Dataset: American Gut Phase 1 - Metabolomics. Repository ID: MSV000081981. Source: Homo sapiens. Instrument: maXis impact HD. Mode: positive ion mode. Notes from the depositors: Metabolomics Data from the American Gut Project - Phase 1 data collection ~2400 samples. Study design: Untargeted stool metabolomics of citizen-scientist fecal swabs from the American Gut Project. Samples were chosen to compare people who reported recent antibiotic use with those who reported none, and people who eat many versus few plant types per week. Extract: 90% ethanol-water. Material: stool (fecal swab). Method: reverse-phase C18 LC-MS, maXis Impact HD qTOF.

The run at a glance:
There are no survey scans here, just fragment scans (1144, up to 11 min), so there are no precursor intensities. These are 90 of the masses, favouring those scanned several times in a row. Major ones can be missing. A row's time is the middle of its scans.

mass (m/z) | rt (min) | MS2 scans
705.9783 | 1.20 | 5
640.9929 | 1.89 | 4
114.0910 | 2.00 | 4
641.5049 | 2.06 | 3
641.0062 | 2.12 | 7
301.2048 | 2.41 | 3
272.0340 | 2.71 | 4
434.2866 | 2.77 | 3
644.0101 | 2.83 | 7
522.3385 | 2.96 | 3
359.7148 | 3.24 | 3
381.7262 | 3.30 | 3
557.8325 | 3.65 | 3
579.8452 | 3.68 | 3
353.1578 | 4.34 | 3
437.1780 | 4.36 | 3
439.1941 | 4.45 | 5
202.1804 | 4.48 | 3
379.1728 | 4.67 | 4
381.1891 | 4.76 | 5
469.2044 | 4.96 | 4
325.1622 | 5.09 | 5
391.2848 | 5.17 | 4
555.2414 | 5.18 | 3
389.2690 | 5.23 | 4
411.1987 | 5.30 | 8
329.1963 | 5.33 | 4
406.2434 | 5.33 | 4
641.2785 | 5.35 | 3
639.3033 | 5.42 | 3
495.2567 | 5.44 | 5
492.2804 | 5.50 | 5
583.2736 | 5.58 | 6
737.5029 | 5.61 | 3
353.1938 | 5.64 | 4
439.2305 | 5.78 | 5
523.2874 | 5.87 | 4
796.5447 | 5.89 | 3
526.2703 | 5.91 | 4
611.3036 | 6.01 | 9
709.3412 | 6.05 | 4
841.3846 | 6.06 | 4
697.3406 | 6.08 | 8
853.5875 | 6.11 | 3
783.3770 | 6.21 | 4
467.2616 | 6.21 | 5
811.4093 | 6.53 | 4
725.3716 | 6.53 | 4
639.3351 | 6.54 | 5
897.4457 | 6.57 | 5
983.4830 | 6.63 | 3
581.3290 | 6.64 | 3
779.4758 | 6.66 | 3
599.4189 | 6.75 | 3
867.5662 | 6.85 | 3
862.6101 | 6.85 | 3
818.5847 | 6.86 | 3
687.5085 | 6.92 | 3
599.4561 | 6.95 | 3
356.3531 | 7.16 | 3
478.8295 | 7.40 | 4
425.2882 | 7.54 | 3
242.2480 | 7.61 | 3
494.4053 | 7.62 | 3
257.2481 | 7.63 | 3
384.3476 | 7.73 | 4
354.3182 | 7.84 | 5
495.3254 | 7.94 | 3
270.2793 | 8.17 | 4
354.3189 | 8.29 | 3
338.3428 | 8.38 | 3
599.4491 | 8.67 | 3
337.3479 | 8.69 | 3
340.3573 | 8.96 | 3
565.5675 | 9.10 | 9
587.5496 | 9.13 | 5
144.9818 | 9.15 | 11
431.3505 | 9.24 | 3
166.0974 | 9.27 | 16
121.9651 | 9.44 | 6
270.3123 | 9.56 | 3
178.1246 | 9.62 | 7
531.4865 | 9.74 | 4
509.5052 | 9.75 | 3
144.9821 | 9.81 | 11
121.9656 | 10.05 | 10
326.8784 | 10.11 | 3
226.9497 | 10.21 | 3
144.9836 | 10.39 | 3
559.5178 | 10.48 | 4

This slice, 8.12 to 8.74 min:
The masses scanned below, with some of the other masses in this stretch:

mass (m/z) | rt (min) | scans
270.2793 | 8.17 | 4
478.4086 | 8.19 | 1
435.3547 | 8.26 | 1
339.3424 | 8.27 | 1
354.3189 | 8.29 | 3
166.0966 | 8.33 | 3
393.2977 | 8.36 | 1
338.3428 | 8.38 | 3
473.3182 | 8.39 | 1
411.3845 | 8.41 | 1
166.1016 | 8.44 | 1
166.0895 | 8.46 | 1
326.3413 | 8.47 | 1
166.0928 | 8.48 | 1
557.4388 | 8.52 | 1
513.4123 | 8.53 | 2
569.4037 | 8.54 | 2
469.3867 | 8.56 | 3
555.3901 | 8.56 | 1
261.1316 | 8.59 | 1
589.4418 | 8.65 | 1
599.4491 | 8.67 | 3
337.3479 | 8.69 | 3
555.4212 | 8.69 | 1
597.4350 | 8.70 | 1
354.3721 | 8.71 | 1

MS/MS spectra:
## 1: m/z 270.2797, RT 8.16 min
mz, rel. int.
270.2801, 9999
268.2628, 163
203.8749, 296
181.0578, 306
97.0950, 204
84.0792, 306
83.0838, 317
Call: Tentative composition C17H36NO+. This scan alone may not settle the call.

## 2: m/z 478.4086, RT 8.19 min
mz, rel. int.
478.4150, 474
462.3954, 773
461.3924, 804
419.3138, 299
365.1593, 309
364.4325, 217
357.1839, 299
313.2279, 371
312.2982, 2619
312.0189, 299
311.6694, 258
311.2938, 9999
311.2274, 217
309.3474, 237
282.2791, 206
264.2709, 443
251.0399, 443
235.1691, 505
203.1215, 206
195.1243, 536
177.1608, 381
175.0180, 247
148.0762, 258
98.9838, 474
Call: Composition C26H56NO6+; not identified further. Some main peaks are unassigned, so the spectrum may be mixed.

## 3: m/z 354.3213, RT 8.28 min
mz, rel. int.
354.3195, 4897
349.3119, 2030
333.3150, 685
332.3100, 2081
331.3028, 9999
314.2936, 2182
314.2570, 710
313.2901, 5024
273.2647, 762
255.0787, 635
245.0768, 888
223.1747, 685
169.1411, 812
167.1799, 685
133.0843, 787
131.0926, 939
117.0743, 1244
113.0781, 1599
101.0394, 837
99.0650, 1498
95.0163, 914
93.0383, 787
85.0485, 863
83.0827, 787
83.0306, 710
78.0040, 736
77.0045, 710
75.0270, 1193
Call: Small ions: 167.1799 C12H23+. Formula: undetermined. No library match.

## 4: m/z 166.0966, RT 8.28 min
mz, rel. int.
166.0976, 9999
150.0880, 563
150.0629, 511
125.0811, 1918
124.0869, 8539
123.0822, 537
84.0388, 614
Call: Ion C8H12N3O+, likely [M+H]+ of C8H11N3O; structure open. This scan alone may not settle the call. (p = 0.86).
Peaks:
  124.0869: C6H10N3+
  166.0976: precursor

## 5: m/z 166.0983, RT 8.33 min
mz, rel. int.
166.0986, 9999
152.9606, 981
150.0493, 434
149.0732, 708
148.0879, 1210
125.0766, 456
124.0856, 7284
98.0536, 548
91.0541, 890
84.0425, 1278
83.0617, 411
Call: Precursor loses H2O to 148.0879. Small ions: 91.0541 C7H7+. Formula: undetermined. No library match.

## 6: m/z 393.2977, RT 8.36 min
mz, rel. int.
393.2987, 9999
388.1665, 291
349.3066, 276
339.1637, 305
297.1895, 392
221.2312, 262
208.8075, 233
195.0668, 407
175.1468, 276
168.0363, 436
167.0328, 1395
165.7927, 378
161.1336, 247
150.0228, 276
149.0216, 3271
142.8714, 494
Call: Tentative composition C24H41O4+. This scan alone may not settle the call.

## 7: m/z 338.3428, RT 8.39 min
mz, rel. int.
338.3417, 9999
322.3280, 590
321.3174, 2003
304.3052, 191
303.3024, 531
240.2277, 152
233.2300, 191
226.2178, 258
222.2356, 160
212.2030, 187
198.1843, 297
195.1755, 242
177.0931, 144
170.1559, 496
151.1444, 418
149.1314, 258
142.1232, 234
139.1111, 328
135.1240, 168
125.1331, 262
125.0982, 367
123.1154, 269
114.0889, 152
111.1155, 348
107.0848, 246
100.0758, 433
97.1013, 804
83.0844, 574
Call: Tentative composition C22H44NO+.

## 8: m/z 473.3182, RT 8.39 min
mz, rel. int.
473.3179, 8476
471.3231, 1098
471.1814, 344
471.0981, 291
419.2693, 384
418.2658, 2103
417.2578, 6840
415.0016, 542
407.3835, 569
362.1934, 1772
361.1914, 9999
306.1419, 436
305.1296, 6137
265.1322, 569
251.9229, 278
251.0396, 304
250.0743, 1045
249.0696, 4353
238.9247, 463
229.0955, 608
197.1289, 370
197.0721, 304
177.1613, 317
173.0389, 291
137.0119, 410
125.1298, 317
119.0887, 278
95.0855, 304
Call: Ion C29H46O3P+, likely [M+H]+ of C29H45O3P; structure open.

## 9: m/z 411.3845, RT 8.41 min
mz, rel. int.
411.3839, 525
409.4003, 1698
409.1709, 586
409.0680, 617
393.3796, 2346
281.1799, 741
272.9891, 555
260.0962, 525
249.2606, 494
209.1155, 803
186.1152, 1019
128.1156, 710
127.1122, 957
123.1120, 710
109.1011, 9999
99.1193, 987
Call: Composition C26H51O3+; not identified further. This scan alone may not settle the call. (p = 0.94).
Possible structures for C26H50O3 [M+H]+ (probability):
  4-(oxolan-2-yl)butan-2-yl octadecanoate, CCCCCCCCCCCCCCCCCC(=O)OC(C)CCC1CCCO1 (0.10)
  octyl (Z,12R)-12-hydroxyoctadec-9-enoate, CCCCCCCCOC(=O)CCCCCCCC=CCC(O)CCCCCC (0.03)
  not listed (0.87)
Peaks:
  109.1011: C8H13+
  127.1122: C8H15O+
  411.3839: precursor

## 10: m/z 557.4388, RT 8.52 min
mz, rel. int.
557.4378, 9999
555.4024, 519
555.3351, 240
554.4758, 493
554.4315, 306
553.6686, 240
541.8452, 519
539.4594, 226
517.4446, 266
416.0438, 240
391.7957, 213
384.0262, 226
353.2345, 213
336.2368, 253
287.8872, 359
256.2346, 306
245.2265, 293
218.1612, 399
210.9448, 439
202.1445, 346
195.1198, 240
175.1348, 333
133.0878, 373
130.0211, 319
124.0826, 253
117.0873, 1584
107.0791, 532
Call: Tentative composition C30H62NaO7+. This ion alone may not settle the call.

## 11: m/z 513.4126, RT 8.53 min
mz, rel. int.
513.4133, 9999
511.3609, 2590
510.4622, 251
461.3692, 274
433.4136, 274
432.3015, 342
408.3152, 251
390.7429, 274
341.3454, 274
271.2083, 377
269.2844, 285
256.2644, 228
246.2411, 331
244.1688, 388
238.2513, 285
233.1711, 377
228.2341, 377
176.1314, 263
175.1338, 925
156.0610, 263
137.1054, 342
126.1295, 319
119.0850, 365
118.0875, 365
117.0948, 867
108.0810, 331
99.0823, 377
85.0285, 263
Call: Tentative composition C28H58NaO6+. This ion alone may not settle the call.

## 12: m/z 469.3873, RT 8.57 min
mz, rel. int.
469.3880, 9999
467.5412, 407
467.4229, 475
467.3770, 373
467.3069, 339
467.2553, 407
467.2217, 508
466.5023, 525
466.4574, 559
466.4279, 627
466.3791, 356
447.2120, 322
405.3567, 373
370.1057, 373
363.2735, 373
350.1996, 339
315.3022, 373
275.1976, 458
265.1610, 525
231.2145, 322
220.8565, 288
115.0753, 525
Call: Tentative composition C26H54NaO5+. This ion alone may not settle the call.

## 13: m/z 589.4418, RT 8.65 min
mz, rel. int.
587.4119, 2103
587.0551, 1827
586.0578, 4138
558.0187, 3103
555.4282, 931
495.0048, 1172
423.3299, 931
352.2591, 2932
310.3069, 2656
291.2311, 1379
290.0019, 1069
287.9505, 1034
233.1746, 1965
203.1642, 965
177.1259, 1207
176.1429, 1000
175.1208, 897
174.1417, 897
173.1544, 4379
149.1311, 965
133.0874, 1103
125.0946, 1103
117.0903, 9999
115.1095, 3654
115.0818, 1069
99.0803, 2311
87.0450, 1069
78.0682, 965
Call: Tentative composition C36H61O6+. This scan alone may not settle the call.

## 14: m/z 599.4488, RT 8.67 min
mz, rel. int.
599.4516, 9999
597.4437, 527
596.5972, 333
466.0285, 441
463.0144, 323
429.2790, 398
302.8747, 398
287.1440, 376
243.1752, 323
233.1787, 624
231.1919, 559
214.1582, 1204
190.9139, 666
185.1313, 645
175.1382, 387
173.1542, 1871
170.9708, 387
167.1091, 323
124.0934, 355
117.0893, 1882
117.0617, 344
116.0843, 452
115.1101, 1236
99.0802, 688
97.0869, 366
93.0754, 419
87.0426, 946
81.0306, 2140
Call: Tentative composition C32H64NaO8+. This ion alone may not settle the call.

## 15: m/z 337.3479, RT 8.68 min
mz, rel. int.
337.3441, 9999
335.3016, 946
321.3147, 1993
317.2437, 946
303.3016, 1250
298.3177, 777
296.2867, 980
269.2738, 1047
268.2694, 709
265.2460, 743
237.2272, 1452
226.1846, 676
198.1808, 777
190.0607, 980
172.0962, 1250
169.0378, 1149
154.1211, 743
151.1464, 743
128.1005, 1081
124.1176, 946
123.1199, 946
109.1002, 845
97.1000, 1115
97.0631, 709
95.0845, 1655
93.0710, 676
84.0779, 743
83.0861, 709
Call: Tentative composition C23H45O+. This scan alone may not settle the call.

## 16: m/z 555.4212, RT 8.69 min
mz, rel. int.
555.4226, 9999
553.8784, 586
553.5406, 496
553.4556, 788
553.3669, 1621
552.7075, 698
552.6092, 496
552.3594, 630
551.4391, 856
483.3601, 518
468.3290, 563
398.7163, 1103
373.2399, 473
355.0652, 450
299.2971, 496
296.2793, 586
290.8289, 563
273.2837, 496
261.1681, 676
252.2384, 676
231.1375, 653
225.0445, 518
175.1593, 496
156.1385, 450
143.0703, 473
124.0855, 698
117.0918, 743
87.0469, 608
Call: Tentative composition C30H60NaO7+. This scan alone may not settle the call.

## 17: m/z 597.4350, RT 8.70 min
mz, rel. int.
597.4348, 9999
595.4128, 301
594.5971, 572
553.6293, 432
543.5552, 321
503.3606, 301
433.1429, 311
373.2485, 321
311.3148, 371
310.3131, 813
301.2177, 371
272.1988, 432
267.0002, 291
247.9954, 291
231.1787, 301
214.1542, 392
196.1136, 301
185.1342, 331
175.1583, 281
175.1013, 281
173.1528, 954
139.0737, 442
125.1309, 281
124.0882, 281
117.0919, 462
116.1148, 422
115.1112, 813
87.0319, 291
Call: Tentative composition C32H62NaO8+. This ion alone may not settle the call.

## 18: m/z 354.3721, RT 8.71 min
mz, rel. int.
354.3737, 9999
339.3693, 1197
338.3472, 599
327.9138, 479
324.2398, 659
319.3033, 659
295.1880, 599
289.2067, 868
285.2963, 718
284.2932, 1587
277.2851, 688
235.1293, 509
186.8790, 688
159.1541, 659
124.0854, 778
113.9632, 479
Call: Tentative composition C23H48NO+. This scan alone may not settle the call.

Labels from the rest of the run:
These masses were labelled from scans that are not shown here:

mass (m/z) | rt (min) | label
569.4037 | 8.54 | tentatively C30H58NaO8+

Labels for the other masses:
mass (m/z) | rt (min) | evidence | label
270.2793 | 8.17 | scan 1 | tentatively C17H36NO+
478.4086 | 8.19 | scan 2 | probably C26H56NO6+ (the spectrum may be mixed)
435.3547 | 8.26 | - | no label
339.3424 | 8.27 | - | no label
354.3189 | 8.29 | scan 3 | no label
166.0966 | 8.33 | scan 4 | probably C8H11N3O [M+H]+
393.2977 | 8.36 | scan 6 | tentatively C24H41O4+
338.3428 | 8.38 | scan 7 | tentatively C22H44NO+
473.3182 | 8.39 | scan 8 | probably C29H45O3P [M+H]+
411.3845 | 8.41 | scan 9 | probably C26H51O3+
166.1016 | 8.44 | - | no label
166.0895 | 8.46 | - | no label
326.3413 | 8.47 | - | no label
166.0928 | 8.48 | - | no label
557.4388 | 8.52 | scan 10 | tentatively C30H62NaO7+
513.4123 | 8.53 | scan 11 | tentatively C28H58NaO6+
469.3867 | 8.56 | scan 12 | tentatively C26H54NaO5+
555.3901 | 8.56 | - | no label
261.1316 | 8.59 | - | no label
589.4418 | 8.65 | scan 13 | tentatively C36H61O6+
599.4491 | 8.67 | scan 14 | tentatively C32H64NaO8+
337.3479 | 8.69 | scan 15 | tentatively C23H45O+
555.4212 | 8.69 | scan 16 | tentatively C30H60NaO7+
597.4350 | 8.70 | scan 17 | tentatively C32H62NaO8+
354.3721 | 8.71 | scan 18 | tentatively C23H48NO+